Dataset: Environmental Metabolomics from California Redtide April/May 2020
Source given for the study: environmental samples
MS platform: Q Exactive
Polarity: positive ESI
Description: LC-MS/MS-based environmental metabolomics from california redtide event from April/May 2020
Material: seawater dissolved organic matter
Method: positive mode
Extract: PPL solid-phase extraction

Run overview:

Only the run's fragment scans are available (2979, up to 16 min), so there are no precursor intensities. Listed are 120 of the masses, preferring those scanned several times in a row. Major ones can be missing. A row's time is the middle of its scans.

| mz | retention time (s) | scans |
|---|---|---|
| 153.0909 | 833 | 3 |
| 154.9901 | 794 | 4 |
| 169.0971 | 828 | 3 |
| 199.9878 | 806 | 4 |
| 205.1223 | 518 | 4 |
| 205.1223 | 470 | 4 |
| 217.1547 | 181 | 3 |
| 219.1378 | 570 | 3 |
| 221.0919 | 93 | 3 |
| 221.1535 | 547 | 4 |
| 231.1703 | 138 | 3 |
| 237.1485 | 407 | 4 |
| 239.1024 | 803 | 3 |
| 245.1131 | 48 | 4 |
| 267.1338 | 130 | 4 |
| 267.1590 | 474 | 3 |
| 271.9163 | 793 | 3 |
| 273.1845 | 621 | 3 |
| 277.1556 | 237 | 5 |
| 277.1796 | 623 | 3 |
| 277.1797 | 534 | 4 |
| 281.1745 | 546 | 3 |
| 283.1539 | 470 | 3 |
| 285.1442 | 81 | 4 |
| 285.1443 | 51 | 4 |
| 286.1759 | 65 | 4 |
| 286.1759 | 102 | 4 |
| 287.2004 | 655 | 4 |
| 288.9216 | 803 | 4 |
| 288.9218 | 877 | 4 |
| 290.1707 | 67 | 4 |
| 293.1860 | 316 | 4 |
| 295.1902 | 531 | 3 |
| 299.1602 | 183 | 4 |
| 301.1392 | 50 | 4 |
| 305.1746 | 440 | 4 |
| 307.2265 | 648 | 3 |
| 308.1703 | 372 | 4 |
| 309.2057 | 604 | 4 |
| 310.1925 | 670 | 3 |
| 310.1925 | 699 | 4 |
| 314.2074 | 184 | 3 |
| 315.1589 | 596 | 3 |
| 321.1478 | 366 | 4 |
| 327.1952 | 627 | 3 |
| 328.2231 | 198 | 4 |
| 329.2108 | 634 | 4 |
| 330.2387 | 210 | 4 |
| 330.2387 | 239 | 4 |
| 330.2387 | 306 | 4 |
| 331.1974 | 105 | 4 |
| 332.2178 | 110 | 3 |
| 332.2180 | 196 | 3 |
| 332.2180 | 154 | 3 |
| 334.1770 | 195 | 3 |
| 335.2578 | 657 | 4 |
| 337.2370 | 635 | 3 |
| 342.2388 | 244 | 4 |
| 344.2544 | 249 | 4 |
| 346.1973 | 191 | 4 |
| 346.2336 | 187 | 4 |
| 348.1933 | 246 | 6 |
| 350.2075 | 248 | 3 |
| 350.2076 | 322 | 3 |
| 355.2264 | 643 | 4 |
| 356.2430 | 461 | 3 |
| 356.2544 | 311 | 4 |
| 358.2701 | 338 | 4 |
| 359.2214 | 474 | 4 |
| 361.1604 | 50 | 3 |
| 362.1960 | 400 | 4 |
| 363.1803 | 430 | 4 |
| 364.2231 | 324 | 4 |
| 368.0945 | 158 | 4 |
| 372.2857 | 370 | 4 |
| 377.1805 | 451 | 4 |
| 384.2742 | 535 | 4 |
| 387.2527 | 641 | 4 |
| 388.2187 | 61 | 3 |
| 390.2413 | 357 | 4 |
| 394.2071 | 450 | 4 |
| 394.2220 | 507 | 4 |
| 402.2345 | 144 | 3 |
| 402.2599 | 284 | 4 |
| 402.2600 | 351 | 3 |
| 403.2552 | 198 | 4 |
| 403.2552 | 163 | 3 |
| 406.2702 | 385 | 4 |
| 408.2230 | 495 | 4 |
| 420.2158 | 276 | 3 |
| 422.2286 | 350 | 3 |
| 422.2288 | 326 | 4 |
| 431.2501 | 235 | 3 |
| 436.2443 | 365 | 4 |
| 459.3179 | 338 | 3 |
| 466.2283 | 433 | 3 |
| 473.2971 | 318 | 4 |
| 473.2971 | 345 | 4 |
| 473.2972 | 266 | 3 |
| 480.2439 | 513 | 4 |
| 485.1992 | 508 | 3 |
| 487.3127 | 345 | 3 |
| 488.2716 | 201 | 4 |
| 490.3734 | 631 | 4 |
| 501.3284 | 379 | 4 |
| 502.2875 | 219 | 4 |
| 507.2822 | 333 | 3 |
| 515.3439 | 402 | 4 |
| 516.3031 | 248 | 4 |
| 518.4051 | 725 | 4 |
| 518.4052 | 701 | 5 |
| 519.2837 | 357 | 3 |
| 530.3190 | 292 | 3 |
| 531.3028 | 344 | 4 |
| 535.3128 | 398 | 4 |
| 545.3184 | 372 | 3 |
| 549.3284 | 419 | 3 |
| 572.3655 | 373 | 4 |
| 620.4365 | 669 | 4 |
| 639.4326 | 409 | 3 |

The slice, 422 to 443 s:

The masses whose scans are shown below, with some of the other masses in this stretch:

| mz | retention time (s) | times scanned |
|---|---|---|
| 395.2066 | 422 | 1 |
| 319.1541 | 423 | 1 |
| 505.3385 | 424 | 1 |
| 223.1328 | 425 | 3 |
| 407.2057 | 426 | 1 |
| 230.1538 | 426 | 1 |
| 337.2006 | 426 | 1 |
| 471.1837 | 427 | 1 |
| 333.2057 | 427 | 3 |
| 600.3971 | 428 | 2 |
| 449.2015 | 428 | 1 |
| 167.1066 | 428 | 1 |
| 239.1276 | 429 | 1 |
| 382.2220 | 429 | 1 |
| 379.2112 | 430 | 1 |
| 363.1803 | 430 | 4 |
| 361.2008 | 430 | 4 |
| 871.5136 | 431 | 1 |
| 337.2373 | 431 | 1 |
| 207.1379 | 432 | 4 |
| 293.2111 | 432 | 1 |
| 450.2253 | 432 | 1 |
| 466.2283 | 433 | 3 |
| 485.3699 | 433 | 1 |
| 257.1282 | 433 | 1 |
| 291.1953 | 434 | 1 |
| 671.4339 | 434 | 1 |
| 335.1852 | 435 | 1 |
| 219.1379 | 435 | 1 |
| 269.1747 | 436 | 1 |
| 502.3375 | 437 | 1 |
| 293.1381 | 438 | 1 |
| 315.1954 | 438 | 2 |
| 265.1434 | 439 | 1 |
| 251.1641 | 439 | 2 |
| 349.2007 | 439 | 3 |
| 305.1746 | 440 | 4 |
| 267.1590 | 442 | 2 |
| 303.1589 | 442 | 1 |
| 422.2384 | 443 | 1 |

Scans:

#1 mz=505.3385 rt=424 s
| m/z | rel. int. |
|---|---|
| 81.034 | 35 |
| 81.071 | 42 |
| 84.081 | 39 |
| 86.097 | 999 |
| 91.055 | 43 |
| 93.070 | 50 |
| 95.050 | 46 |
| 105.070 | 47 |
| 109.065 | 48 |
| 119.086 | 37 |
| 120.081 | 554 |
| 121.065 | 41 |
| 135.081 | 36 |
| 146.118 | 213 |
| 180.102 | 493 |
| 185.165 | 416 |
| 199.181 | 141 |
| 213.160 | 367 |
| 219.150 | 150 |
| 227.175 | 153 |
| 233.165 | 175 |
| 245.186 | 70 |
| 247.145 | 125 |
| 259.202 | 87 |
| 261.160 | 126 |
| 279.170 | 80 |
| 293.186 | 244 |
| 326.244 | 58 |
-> C27H45N4O5+; most likely C27H44N4O5 as [M+H]+. No structure assigned. (p = 0.99). Likely class: Polypeptides.
Peak formulas, by exact mass:
  326.244 = C17H32N3O3+
  293.186 = C16H25N2O3+
  279.170 = C15H23N2O3+
  261.160 = C15H21N2O2+
  259.202 = C13H27N2O3+
  247.145 = C14H19N2O2+
  245.186 = C12H25N2O3+
  233.165 = C14H21N2O+
  227.175 = C12H23N2O2+
  219.150 = C13H19N2O+
  213.160 = C11H21N2O2+
  199.181 = C11H23N2O+
  185.165 = C10H21N2O+
  180.102 = C10H14NO2+
  146.118 = C7H16NO2+
  121.065 = C8H9O+
  120.081 = C8H10N+
  109.065 = C7H9O+
  105.070 = C8H9+
  95.050 = C6H7O+
  93.070 = C7H9+
  91.055 = C7H7+
  86.097 = C5H12N+
  81.071 = C6H9+
Structure candidates for C27H44N4O5 [M+H]+, most likely first:
  0.06 COC(=O)C(Cc1ccccc1)NC(=O)C(CC(C)C)NC(=O)C(CC(C)C)NC(=O)C(N)C(C)C (in silico)
  0.04 COC(=O)C(Cc1ccccc1)NC(=O)C(CC(C)C)NC(=O)C(NC(=O)C(N)CC(C)C)C(C)C (in silico)
  0.90 other

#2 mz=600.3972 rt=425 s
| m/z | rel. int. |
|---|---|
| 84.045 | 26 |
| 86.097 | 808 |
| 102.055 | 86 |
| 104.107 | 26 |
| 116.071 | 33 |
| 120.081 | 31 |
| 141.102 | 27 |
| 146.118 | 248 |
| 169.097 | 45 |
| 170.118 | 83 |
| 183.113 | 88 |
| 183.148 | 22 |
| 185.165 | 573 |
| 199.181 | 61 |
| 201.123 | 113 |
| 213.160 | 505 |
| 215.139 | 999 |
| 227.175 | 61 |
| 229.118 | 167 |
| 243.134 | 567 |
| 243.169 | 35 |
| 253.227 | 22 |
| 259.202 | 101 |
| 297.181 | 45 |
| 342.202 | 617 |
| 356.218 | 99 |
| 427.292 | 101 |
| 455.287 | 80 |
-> C29H54N5O8+; most likely C29H53N5O8 as [M+H]+. No structure assigned. (p = 0.99).
Peak formulas, by exact mass:
  455.287 = C22H39N4O6+
  427.292 = C21H39N4O5+
  356.218 = C17H30N3O5+
  342.202 = C16H28N3O5+
  297.181 = C15H25N2O4+
  259.202 = C13H27N2O3+
  243.134 = C11H19N2O4+
  229.118 = C10H17N2O4+
  227.175 = C12H23N2O2+
  215.139 = C10H19N2O3+
  213.160 = C11H21N2O2+
  201.123 = C9H17N2O3+
  199.181 = C11H23N2O+
  185.165 = C10H21N2O+
  183.113 = C9H15N2O2+
  170.118 = C9H16NO2+
  169.097 = C8H13N2O2+
  146.118 = C7H16NO2+
  102.055 = C4H8NO2+
  86.097 = C5H12N+

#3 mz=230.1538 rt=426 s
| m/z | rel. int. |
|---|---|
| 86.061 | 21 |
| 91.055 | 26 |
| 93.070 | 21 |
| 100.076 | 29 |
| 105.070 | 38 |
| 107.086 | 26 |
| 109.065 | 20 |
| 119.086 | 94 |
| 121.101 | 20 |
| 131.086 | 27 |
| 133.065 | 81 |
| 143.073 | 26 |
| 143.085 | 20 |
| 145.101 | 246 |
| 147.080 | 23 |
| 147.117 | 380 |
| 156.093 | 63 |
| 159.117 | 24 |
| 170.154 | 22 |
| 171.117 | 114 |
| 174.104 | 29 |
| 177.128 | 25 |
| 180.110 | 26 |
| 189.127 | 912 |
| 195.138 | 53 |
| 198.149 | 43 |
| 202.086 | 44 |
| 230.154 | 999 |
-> Ion formula C15H20NO+; adduct and structure open. (p = 0.98).
Peak formulas, by exact mass:
  230.154 = C15H20NO+ precursor
  189.127 = C13H17O+ loss of C2H3N
  171.117 = C13H15+ loss of C2H5NO
  147.117 = C11H15+ loss of C4H5NO
  145.101 = C11H13+ loss of C4H7NO
  133.065 = C9H9O+ loss of C6H11N
  119.086 = C9H11+
  105.070 = C8H9+

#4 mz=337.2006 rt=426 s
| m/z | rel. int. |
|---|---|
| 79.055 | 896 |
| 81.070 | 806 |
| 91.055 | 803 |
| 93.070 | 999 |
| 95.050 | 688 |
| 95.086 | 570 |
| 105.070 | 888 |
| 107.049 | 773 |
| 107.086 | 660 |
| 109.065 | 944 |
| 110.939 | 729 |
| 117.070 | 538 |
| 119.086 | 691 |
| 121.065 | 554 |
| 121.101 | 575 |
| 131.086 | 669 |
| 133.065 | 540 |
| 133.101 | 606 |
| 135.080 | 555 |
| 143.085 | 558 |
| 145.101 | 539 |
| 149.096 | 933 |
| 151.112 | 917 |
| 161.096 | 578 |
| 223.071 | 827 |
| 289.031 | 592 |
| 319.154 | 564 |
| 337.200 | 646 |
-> C19H29O5+; most likely C19H28O5 as [M+H]+. No structure assigned. (p = 0.88).
Peak formulas, by exact mass:
  337.200 = C19H29O5+ precursor
  161.096 = C11H13O+
  151.112 = C10H15O+
  149.096 = C10H13O+
  145.101 = C11H13+
  143.085 = C11H11+
  135.080 = C9H11O+
  133.101 = C10H13+
  133.065 = C9H9O+
  131.086 = C10H11+
  121.101 = C9H13+
  121.065 = C8H9O+
  119.086 = C9H11+
  117.070 = C9H9+
  109.065 = C7H9O+
  107.086 = C8H11+
  107.049 = C7H7O+
  105.070 = C8H9+
  95.086 = C7H11+
  95.050 = C6H7O+
  93.070 = C7H9+
  91.055 = C7H7+
  81.070 = C6H9+
  79.055 = C6H7+

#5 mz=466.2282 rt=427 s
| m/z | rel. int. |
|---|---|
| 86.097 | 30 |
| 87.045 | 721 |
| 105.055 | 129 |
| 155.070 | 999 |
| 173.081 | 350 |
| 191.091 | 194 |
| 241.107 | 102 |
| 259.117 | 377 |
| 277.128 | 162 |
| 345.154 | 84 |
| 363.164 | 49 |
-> [M+NH4]+ of C20H32O11, probably CC(O)CC(=O)OC(C)CC(=O)OC(C)CC(=O)OC(C)CC(=O)OC(C)CC(=O)O. (p = 0.74). Likely class: Carboxylic acids and derivatives.
Peak formulas, by exact mass:
  363.164 = C16H27O9+
  345.154 = C16H25O8+
  277.128 = C12H21O7+
  259.117 = C12H19O6+
  241.107 = C12H17O5+
  191.091 = C8H15O5+
  173.081 = C8H13O4+
  155.070 = C8H11O3+
  105.055 = C4H9O3+
  87.045 = C4H7O2+
Structure candidates for C20H32O11 [M+NH4]+, most likely first:
  0.74 CC(O)CC(=O)OC(C)CC(=O)OC(C)CC(=O)OC(C)CC(=O)OC(C)CC(=O)O
  0.26 other

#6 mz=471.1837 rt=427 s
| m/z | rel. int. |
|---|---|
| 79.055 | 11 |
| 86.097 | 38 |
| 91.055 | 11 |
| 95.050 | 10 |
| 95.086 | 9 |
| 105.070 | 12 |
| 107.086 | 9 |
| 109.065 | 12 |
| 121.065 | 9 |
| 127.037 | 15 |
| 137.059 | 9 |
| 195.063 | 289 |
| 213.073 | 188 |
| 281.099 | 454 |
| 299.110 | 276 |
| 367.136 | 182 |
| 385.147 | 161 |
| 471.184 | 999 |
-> [M+Na]+ of C20H32O11, probably CC(O)CC(=O)OC(C)CC(=O)OC(C)CC(=O)OC(C)CC(=O)OC(C)CC(=O)O. (p = 0.77). Likely class: Carboxylic acids and derivatives.
Peak formulas, by exact mass:
  471.184 = C20H32NaO11+ precursor
  385.147 = C16H26NaO9+ loss of C4H6O2
  367.136 = C16H24NaO8+
  299.110 = C12H20NaO7+
  281.099 = C12H18NaO6+
  213.073 = C8H14NaO5+
  195.063 = C8H12NaO4+
Structure candidates for C20H32O11 [M+Na]+, most likely first:
  0.77 CC(O)CC(=O)OC(C)CC(=O)OC(C)CC(=O)OC(C)CC(=O)OC(C)CC(=O)O
  0.23 other

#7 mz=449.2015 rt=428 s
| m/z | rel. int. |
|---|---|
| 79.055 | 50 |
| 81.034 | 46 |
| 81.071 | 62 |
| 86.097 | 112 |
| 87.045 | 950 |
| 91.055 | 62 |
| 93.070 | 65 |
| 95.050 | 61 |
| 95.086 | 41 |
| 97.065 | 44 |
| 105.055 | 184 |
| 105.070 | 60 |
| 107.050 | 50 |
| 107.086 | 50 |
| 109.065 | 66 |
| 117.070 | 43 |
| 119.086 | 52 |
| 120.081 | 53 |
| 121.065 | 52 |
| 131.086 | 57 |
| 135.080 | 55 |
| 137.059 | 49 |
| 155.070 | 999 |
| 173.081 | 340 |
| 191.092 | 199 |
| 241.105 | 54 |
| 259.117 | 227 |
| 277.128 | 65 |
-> Appears at about the same time as scan 5, and together they fit one molecule, C20H32O11, as [M+NH4]+ there and [M+H]+ here. That would make the ion C20H33O11+.
Peak formulas, by exact mass:
  277.128 = C12H21O7+
  259.117 = C12H19O6+
  191.092 = C8H15O5+
  173.081 = C8H13O4+
  155.070 = C8H11O3+
  137.059 = C8H9O2+
  135.080 = C9H11O+
  131.086 = C10H11+
  121.065 = C8H9O+
  119.086 = C9H11+
  117.070 = C9H9+
  109.065 = C7H9O+
  107.086 = C8H11+
  107.050 = C7H7O+
  105.070 = C8H9+
  105.055 = C4H9O3+
  97.065 = C6H9O+
  95.086 = C7H11+
  95.050 = C6H7O+
  93.070 = C7H9+
  91.055 = C7H7+
  87.045 = C4H7O2+
  81.071 = C6H9+
  81.034 = C5H5O+
  79.055 = C6H7+

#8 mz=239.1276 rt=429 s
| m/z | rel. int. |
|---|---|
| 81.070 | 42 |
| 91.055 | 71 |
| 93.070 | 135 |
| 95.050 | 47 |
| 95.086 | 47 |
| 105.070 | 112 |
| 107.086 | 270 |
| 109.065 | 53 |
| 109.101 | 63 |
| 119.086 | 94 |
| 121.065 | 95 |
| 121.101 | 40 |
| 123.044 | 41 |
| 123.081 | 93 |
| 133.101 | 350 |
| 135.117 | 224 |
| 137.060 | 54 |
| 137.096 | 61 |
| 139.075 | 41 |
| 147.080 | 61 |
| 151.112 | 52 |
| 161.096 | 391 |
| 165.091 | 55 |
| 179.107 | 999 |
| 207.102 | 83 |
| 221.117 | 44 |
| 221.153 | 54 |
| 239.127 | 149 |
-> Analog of Loliolide (CC1(C)CC(O)CC2(C)OC(=O)C=C12); mass difference +42.0106, +C2H2O. (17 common, 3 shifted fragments) So [M+H]+ of C13H18O4. Likely change: an acetyl group added. Treat the relationship as a lead only.
Peak formulas, by exact mass:
  239.127 = C13H19O4+ precursor
  221.117 = C13H17O3+ loss of H2O
  179.107 = C11H15O2+ loss of C2H4O2
  165.091 = C10H13O2+ loss of C3H6O2
  161.096 = C11H13O+ loss of C2H6O3
  151.112 = C10H15O+ loss of C3H4O3
  147.080 = C10H11O+ loss of C3H8O3
  137.096 = C9H13O+
  137.060 = C8H9O2+
  135.117 = C10H15+
  133.101 = C10H13+
  123.081 = C8H11O+
  123.044 = C7H7O2+
  121.065 = C8H9O+
  119.086 = C9H11+
  109.101 = C8H13+
  109.065 = C7H9O+
  107.086 = C8H11+
  105.070 = C8H9+
  95.086 = C7H11+
  95.050 = C6H7O+
  93.070 = C7H9+
  91.055 = C7H7+
  81.070 = C6H9+

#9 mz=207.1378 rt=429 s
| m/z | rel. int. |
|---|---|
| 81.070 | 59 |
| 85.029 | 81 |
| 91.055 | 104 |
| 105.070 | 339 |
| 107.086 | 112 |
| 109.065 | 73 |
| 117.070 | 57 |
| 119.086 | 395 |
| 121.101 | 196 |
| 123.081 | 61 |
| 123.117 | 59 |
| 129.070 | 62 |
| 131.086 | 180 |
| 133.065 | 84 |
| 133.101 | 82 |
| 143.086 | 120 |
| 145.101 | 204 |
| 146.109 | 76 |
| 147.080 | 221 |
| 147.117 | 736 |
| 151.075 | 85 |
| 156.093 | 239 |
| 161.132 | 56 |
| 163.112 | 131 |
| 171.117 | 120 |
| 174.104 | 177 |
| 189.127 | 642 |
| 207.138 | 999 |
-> Ion formula C13H19O2+; adduct and structure open. Possibly formed in the source. (p = 1.00).
Peak formulas, by exact mass:
  207.138 = C13H19O2+ precursor
  189.127 = C13H17O+ loss of H2O
  174.104 = C12H14O+•
  171.117 = C13H15+ loss of 2 H2O
  163.112 = C11H15O+ loss of C2H4O
  161.132 = C12H17+ loss of CH2O2
  156.093 = C12H12+•
  151.075 = C9H11O2+ loss of C4H8
  147.117 = C11H15+ loss of C2H4O2
  147.080 = C10H11O+ loss of C3H8O
  146.109 = C11H14+•
  145.101 = C11H13+ loss of C2H6O2
  143.086 = C11H11+
  133.101 = C10H13+ loss of C3H6O2
  133.065 = C9H9O+ loss of C4H10O
  131.086 = C10H11+ loss of C3H8O2
  129.070 = C10H9+
  123.117 = C9H15+ loss of C4H4O2
  123.081 = C8H11O+ loss of C5H8O
  121.101 = C9H13+ loss of C4H6O2
  119.086 = C9H11+ loss of C4H8O2
  117.070 = C9H9+ loss of C4H10O2
  109.065 = C7H9O+ loss of C6H10O
  107.086 = C8H11+
  105.070 = C8H9+
  91.055 = C7H7+
  85.029 = C4H5O2+
  81.070 = C6H9+

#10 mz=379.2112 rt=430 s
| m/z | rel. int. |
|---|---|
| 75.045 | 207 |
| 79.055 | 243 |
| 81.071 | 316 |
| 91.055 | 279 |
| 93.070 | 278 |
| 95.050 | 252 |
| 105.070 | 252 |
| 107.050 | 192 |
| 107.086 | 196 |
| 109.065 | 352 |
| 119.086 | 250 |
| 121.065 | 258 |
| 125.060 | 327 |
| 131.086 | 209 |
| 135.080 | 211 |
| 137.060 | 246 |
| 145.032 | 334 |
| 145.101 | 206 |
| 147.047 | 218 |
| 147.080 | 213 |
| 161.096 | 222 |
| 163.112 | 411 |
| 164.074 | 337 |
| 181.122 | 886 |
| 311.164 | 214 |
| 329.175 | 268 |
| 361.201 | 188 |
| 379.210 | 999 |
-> Ion formula C21H31O6+; adduct and structure open. (p = 1.00).
Peak formulas, by exact mass:
  379.210 = C21H31O6+ precursor
  361.201 = C21H29O5+ loss of H2O
  329.175 = C20H25O4+
  311.164 = C20H23O3+
  181.122 = C11H17O2+
  163.112 = C11H15O+
  161.096 = C11H13O+
  147.080 = C10H11O+
  145.101 = C11H13+
  137.060 = C8H9O2+
  135.080 = C9H11O+
  131.086 = C10H11+
  125.060 = C7H9O2+
  121.065 = C8H9O+
  119.086 = C9H11+
  109.065 = C7H9O+
  107.086 = C8H11+
  107.050 = C7H7O+
  105.070 = C8H9+
  95.050 = C6H7O+
  93.070 = C7H9+
  91.055 = C7H7+
  81.071 = C6H9+
  79.055 = C6H7+
  75.045 = C3H7O2+

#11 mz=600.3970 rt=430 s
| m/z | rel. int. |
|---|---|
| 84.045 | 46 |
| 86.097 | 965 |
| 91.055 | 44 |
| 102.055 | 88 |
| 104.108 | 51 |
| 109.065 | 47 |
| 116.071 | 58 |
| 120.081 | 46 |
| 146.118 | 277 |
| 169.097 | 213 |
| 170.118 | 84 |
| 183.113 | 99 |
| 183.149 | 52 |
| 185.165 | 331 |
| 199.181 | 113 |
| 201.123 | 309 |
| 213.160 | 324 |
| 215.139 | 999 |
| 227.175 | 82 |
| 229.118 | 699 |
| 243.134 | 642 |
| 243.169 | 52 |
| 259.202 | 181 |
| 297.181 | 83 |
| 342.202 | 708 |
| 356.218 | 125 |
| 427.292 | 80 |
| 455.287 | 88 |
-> C29H54N5O8+; most likely C29H53N5O8 as [M+H]+. No structure assigned. (p = 0.99).
Peak formulas, by exact mass:
  455.287 = C22H39N4O6+
  427.292 = C21H39N4O5+
  356.218 = C17H30N3O5+
  342.202 = C16H28N3O5+
  297.181 = C15H25N2O4+
  259.202 = C13H27N2O3+
  243.134 = C11H19N2O4+
  229.118 = C10H17N2O4+
  227.175 = C12H23N2O2+
  215.139 = C10H19N2O3+
  213.160 = C11H21N2O2+
  201.123 = C9H17N2O3+
  199.181 = C11H23N2O+
  185.165 = C10H21N2O+
  183.149 = C10H19N2O+
  183.113 = C9H15N2O2+
  170.118 = C9H16NO2+
  169.097 = C8H13N2O2+
  146.118 = C7H16NO2+
  120.081 = C8H10N+
  116.071 = C5H10NO2+
  109.065 = C7H9O+
  104.108 = C5H14NO+
  102.055 = C4H8NO2+
  91.055 = C7H7+
  86.097 = C5H12N+
  84.045 = C4H6NO+

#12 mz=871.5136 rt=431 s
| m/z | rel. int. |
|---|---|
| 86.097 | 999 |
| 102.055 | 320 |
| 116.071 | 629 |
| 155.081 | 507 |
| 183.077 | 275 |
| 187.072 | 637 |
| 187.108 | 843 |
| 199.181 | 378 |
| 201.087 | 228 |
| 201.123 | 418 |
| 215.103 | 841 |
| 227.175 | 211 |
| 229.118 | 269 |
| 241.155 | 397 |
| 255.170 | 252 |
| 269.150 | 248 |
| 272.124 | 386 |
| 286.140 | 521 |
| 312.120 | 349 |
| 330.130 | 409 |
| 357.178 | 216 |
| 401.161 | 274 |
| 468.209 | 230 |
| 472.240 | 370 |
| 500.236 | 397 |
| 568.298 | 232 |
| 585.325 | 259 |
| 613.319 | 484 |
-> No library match. Formula: undetermined. Small ions: 155.081 C7H11N2O2+, 116.071 C5H10NO2+, 102.055 C4H8NO2+, 86.097 C5H12N+.

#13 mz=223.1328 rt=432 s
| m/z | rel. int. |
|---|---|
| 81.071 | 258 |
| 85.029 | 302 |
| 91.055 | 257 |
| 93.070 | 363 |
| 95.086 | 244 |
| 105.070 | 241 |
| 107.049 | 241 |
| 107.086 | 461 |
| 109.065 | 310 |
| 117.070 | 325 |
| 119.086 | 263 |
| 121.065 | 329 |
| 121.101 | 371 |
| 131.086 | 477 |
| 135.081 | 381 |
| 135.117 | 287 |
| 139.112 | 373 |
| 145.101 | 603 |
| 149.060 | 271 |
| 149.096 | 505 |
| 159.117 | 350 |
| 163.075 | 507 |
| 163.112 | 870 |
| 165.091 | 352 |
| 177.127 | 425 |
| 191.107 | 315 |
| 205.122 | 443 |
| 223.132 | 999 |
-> Ion formula C13H19O3+; adduct and structure open. (p = 1.00).
Peak formulas, by exact mass:
  223.132 = C13H19O3+ precursor
  205.122 = C13H17O2+ loss of H2O
  191.107 = C12H15O2+ loss of CH4O
  177.127 = C12H17O+ loss of CH2O2
  165.091 = C10H13O2+ loss of C3H6O
  163.112 = C11H15O+ loss of C2H4O2
  163.075 = C10H11O2+ loss of C3H8O
  159.117 = C12H15+ loss of CH2O2 + H2O
  149.096 = C10H13O+ loss of C3H6O2
  149.060 = C9H9O2+ loss of C4H10O
  145.101 = C11H13+ loss of C2H6O3
  139.112 = C9H15O+ loss of C4H4O2
  135.117 = C10H15+ loss of C3H4O3
  135.081 = C9H11O+ loss of C4H8O2
  131.086 = C10H11+ loss of C3H8O3
  121.101 = C9H13+
  121.065 = C8H9O+
  119.086 = C9H11+
  117.070 = C9H9+
  109.065 = C7H9O+
  107.086 = C8H11+
  107.049 = C7H7O+
  105.070 = C8H9+
  95.086 = C7H11+
  93.070 = C7H9+
  91.055 = C7H7+
  85.029 = C4H5O2+
  81.071 = C6H9+

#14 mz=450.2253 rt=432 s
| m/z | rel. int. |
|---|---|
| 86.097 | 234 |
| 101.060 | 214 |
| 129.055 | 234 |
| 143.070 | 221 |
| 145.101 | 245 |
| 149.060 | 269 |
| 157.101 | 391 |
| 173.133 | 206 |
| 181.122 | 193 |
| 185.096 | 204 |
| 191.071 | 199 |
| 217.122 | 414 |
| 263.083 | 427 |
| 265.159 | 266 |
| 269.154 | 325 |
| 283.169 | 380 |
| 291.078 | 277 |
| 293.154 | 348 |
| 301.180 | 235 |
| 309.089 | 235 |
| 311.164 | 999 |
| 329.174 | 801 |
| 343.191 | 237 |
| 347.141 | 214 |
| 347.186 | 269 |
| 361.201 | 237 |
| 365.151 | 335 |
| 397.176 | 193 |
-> Probably not a sample metabolite as such: calcium adduct ion, CaC18H38N2O8+. (p = 0.58)

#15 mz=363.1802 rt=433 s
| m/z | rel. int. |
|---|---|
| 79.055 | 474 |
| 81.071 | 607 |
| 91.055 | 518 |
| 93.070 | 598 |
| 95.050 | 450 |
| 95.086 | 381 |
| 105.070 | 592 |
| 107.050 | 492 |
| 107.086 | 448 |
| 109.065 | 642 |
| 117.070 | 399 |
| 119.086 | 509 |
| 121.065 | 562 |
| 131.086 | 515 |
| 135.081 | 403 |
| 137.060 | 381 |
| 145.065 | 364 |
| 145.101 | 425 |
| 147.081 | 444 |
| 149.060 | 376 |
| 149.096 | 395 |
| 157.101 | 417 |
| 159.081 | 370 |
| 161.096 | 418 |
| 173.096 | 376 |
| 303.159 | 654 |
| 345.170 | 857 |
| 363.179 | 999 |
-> C20H27O6+; most likely C20H26O6 as [M+H]+. No structure assigned. (p = 0.83).
Peak formulas, by exact mass:
  363.179 = C20H27O6+ precursor
  345.170 = C20H25O5+ loss of H2O
  303.159 = C18H23O4+ loss of C2H4O2
  173.096 = C12H13O+
  161.096 = C11H13O+
  159.081 = C11H11O+
  157.101 = C12H13+
  149.096 = C10H13O+
  149.060 = C9H9O2+
  147.081 = C10H11O+
  145.101 = C11H13+
  145.065 = C10H9O+
  137.060 = C8H9O2+
  135.081 = C9H11O+
  131.086 = C10H11+
  121.065 = C8H9O+
  119.086 = C9H11+
  117.070 = C9H9+
  109.065 = C7H9O+
  107.086 = C8H11+
  107.050 = C7H7O+
  105.070 = C8H9+
  95.086 = C7H11+
  95.050 = C6H7O+
  93.070 = C7H9+
  91.055 = C7H7+
  81.071 = C6H9+
  79.055 = C6H7+

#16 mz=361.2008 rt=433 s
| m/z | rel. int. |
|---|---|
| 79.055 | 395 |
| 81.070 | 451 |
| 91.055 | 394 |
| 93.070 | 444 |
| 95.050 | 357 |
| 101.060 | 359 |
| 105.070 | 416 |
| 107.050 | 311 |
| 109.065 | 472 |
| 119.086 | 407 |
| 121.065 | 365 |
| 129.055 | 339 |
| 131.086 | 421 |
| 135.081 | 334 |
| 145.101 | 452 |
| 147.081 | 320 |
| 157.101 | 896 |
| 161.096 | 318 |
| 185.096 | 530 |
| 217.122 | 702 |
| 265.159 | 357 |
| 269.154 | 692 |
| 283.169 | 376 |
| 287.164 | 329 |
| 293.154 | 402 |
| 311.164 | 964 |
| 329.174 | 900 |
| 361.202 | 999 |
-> Ion formula C21H29O5+; adduct and structure open. (p = 1.00).
Peak formulas, by exact mass:
  361.202 = C21H29O5+ precursor
  329.174 = C20H25O4+ loss of CH4O
  311.164 = C20H23O3+
  293.154 = C20H21O2+
  287.164 = C18H23O3+ loss of C3H6O2
  283.169 = C19H23O2+ loss of C2H6O3
  269.154 = C18H21O2+ loss of C3H8O3
  265.159 = C19H21O+
  217.122 = C14H17O2+
  185.096 = C13H13O+
  161.096 = C11H13O+
  157.101 = C12H13+
  147.081 = C10H11O+
  145.101 = C11H13+
  135.081 = C9H11O+
  131.086 = C10H11+
  129.055 = C6H9O3+
  121.065 = C8H9O+
  119.086 = C9H11+
  109.065 = C7H9O+
  107.050 = C7H7O+
  105.070 = C8H9+
  101.060 = C5H9O2+
  95.050 = C6H7O+
  93.070 = C7H9+
  91.055 = C7H7+
  81.070 = C6H9+
  79.055 = C6H7+

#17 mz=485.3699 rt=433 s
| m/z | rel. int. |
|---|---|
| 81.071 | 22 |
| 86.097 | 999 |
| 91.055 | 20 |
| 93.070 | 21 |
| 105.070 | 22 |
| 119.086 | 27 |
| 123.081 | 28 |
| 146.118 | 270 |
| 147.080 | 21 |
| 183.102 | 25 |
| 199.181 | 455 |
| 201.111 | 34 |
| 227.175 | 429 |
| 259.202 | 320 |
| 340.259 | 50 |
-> Tentatively COC(=O)C(CC(C)C)NC(=O)C(CC(C)C)NC(=O)C(CC(C)C)NC(=O)C(N)CC(C)C or a related isomer (C25H48N4O5, [M+H]+). (p = 0.50). Likely class: Polypeptides.
Peak formulas, by exact mass:
  340.259 = C18H34N3O3+
  259.202 = C13H27N2O3+
  227.175 = C12H23N2O2+
  199.181 = C11H23N2O+
  146.118 = C7H16NO2+
  86.097 = C5H12N+
Structure candidates for C25H48N4O5 [M+H]+, most likely first:
  0.34 COC(=O)C(CC(C)C)NC(=O)C(CC(C)C)NC(=O)C(CC(C)C)NC(=O)C(N)CC(C)C
  0.66 other

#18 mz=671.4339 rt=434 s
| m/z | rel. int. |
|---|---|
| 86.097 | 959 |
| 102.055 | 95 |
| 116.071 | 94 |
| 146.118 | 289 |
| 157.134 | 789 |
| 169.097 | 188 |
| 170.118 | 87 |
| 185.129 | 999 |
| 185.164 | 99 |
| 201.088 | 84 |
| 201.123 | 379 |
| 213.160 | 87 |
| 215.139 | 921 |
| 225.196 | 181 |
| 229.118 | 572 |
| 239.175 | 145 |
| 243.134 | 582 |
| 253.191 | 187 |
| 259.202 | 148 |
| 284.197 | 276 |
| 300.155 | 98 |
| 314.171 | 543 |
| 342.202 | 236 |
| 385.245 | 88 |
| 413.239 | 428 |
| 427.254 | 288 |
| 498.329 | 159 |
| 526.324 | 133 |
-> C32H59N6O9+; most likely C32H58N6O9 as [M+H]+. No structure assigned. (p = 0.99).
Peak formulas, by exact mass:
  526.324 = C25H44N5O7+
  498.329 = C24H44N5O6+
  427.254 = C20H35N4O6+
  413.239 = C19H33N4O6+
  342.202 = C16H28N3O5+
  314.171 = C14H24N3O5+
  300.155 = C13H22N3O5+
  284.197 = C14H26N3O3+
  259.202 = C13H27N2O3+
  253.191 = C14H25N2O2+
  243.134 = C11H19N2O4+
  239.175 = C13H23N2O2+
  229.118 = C10H17N2O4+
  225.196 = C13H25N2O+
  215.139 = C10H19N2O3+
  213.160 = C11H21N2O2+
  201.123 = C9H17N2O3+
  201.088 = C8H13N2O4+
  185.129 = C9H17N2O2+
  170.118 = C9H16NO2+
  169.097 = C8H13N2O2+
  157.134 = C8H17N2O+
  146.118 = C7H16NO2+
  116.071 = C5H10NO2+
  102.055 = C4H8NO2+
  86.097 = C5H12N+

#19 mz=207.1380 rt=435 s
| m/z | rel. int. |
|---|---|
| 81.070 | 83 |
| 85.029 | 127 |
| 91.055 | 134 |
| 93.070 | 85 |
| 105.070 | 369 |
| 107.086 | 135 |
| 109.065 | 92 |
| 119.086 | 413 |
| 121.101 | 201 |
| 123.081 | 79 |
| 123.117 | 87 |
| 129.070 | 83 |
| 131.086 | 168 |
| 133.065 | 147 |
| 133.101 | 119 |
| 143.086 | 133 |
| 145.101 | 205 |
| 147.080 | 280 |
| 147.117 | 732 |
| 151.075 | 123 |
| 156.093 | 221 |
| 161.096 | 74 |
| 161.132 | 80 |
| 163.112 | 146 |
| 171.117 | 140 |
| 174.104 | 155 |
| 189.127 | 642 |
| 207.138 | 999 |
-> C13H19O2+; most likely C13H18O2 as [M+H]+. No structure assigned. (p = 0.77).
Peak formulas, by exact mass:
  207.138 = C13H19O2+ precursor
  189.127 = C13H17O+ loss of H2O
  174.104 = C12H14O+•
  171.117 = C13H15+ loss of 2 H2O
  163.112 = C11H15O+ loss of C2H4O
  161.132 = C12H17+ loss of CH2O2
  161.096 = C11H13O+ loss of C2H6O
  156.093 = C12H12+•
  151.075 = C9H11O2+ loss of C4H8
  147.117 = C11H15+ loss of C2H4O2
  147.080 = C10H11O+ loss of C3H8O
  145.101 = C11H13+ loss of C2H6O2
  143.086 = C11H11+
  133.101 = C10H13+ loss of C3H6O2
  133.065 = C9H9O+ loss of C4H10O
  131.086 = C10H11+ loss of C3H8O2
  129.070 = C10H9+
  123.117 = C9H15+ loss of C4H4O2
  123.081 = C8H11O+ loss of C5H8O
  121.101 = C9H13+ loss of C4H6O2
  119.086 = C9H11+ loss of C4H8O2
  109.065 = C7H9O+ loss of C6H10O
  107.086 = C8H11+
  105.070 = C8H9+
  93.070 = C7H9+
  91.055 = C7H7+
  85.029 = C4H5O2+
  81.070 = C6H9+

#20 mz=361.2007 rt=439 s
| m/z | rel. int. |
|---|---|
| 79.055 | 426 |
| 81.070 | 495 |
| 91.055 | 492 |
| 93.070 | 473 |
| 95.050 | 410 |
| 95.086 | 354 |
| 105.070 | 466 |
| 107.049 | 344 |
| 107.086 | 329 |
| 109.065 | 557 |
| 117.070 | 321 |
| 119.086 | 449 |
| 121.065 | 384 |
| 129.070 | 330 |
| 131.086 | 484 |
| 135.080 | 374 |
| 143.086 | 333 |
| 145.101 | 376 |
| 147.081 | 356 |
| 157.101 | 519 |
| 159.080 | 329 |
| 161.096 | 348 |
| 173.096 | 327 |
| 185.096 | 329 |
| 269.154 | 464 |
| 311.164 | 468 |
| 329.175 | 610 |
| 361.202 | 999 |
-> Ion formula C21H29O5+; adduct and structure open. (p = 1.00).
Peak formulas, by exact mass:
  361.202 = C21H29O5+ precursor
  329.175 = C20H25O4+ loss of CH4O
  311.164 = C20H23O3+
  269.154 = C18H21O2+ loss of C3H8O3
  185.096 = C13H13O+
  173.096 = C12H13O+
  161.096 = C11H13O+
  159.080 = C11H11O+
  157.101 = C12H13+
  147.081 = C10H11O+
  145.101 = C11H13+
  143.086 = C11H11+
  135.080 = C9H11O+
  131.086 = C10H11+
  129.070 = C10H9+
  121.065 = C8H9O+
  119.086 = C9H11+
  117.070 = C9H9+
  109.065 = C7H9O+
  107.086 = C8H11+
  107.049 = C7H7O+
  105.070 = C8H9+
  95.086 = C7H11+
  95.050 = C6H7O+
  93.070 = C7H9+
  91.055 = C7H7+
  81.070 = C6H9+
  79.055 = C6H7+

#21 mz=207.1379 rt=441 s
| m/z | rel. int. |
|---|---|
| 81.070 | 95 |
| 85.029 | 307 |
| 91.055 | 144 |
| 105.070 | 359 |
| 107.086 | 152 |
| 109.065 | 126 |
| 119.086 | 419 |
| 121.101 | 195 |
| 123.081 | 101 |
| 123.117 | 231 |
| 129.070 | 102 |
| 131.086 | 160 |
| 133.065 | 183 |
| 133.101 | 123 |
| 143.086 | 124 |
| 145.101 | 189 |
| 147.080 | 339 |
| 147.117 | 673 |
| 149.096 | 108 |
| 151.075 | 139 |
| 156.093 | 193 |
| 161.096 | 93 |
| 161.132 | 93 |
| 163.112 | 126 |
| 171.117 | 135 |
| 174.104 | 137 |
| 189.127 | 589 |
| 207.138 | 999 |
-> C13H19O2+; most likely C13H18O2 as [M+H]+. No structure assigned. (p = 0.77).
Peak formulas, by exact mass:
  207.138 = C13H19O2+ precursor
  189.127 = C13H17O+ loss of H2O
  174.104 = C12H14O+•
  171.117 = C13H15+ loss of 2 H2O
  163.112 = C11H15O+ loss of C2H4O
  161.132 = C12H17+ loss of CH2O2
  161.096 = C11H13O+ loss of C2H6O
  156.093 = C12H12+•
  151.075 = C9H11O2+ loss of C4H8
  149.096 = C10H13O+ loss of C3H6O
  147.117 = C11H15+ loss of C2H4O2
  147.080 = C10H11O+ loss of C3H8O
  145.101 = C11H13+ loss of C2H6O2
  143.086 = C11H11+
  133.101 = C10H13+ loss of C3H6O2
  133.065 = C9H9O+ loss of C4H10O
  131.086 = C10H11+ loss of C3H8O2
  129.070 = C10H9+
  123.117 = C9H15+ loss of C4H4O2
  123.081 = C8H11O+ loss of C5H8O
  121.101 = C9H13+ loss of C4H6O2
  119.086 = C9H11+ loss of C4H8O2
  109.065 = C7H9O+ loss of C6H10O
  107.086 = C8H11+
  105.070 = C8H9+
  91.055 = C7H7+
  85.029 = C4H5O2+
  81.070 = C6H9+

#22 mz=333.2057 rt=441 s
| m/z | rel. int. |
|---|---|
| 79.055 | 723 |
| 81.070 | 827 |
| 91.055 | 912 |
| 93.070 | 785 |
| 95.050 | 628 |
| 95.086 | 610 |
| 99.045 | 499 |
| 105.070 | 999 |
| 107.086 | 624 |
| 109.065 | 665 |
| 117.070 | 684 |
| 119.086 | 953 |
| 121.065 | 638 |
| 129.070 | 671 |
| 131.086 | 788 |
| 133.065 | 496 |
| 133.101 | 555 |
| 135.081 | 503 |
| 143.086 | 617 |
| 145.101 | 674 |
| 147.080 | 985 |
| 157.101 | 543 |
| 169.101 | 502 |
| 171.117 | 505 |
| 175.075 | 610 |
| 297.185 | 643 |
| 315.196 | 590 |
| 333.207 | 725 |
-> Ion formula C20H29O4+; adduct and structure open. (p = 1.00).
Peak formulas, by exact mass:
  333.207 = C20H29O4+ precursor
  315.196 = C20H27O3+ loss of H2O
  297.185 = C20H25O2+ loss of 2 H2O
  175.075 = C11H11O2+
  171.117 = C13H15+
  169.101 = C13H13+
  157.101 = C12H13+
  147.080 = C10H11O+
  145.101 = C11H13+
  143.086 = C11H11+
  135.081 = C9H11O+
  133.101 = C10H13+
  133.065 = C9H9O+
  131.086 = C10H11+
  129.070 = C10H9+
  121.065 = C8H9O+
  119.086 = C9H11+
  117.070 = C9H9+
  109.065 = C7H9O+
  107.086 = C8H11+
  105.070 = C8H9+
  99.045 = C5H7O2+
  95.086 = C7H11+
  95.050 = C6H7O+
  93.070 = C7H9+
  91.055 = C7H7+
  81.070 = C6H9+
  79.055 = C6H7+

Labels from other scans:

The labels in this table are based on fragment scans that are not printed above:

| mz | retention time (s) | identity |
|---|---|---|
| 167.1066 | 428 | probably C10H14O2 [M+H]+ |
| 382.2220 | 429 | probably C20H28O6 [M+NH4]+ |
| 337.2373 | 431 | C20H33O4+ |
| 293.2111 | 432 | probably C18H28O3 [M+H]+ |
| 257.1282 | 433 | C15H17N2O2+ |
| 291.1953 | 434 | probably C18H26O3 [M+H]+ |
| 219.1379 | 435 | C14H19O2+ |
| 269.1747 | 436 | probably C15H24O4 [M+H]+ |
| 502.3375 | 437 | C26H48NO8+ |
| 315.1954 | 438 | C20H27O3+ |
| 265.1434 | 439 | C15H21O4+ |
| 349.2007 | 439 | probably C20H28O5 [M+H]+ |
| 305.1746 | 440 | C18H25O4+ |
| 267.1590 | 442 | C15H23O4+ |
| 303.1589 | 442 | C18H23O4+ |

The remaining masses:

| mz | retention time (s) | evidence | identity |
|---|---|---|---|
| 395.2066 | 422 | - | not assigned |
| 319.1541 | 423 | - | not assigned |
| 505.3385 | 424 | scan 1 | probably C27H44N4O5 [M+H]+ |
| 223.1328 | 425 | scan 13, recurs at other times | C13H19O3+ (perhaps background, or a peak's tail) |
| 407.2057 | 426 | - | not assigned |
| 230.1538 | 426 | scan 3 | C15H20NO+ |
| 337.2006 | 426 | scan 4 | probably C19H28O5 [M+H]+ |
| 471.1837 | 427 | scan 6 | likely CC(O)CC(=O)OC(C)CC(=O)OC(C)CC(=O)OC(C)CC(=O)OC(C)CC(=O)O, C20H32O11 [M+Na]+ |
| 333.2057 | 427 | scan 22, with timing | probably [2M+H]+ of the molecule that gives 167.1066 (C10H14O2) |
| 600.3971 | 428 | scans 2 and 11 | probably C29H53N5O8 [M+H]+ |
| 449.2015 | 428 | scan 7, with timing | probably [M+H]+ of the molecule that gives 466.2283 (C20H32O11) |
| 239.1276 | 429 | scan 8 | probably C13H18O4 [M+H]+ |
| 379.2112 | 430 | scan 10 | C21H31O6+ |
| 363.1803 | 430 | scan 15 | probably C20H26O6 [M+H]+ |
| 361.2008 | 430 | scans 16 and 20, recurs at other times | C21H29O5+ (perhaps background, or a peak's tail) |
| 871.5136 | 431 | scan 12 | not assigned |
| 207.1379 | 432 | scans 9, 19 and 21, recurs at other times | probably C13H18O2 [M+H]+ (perhaps background, or a peak's tail) |
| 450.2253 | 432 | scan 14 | probably a calcium adduct ion |
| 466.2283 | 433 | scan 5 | likely CC(O)CC(=O)OC(C)CC(=O)OC(C)CC(=O)OC(C)CC(=O)OC(C)CC(=O)O, C20H32O11 [M+NH4]+ |
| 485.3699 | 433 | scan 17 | tentatively COC(=O)C(CC(C)C)NC(=O)C(CC(C)C)NC(=O)C(CC(C)C)NC(=O)C(N)CC(C)C or an isomer, C25H48N4O5 [M+H]+ |
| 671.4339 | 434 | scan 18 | probably C32H58N6O9 [M+H]+ |
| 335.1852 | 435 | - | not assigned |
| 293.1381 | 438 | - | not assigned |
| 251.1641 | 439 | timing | probably [M+H-H2O]+ of the molecule that gives 269.1747 (C15H24O4) |
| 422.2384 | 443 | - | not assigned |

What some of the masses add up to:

- At 428 s, 2 masses probably come from one molecule, C10H14O2: 167.1066 [M+H]+ and 333.2057 [2M+H]+.
- At 433 s, 2 masses probably come from one molecule, likely CC(O)CC(=O)OC(C)CC(=O)OC(C)CC(=O)OC(C)CC(=O)OC(C)CC(=O)O (C20H32O11): 466.2283 [M+NH4]+ and 449.2015 [M+H]+.
- At 436 s, 2 masses probably come from one molecule, C15H24O4: 269.1747 [M+H]+ and 251.1641 [M+H-H2O]+.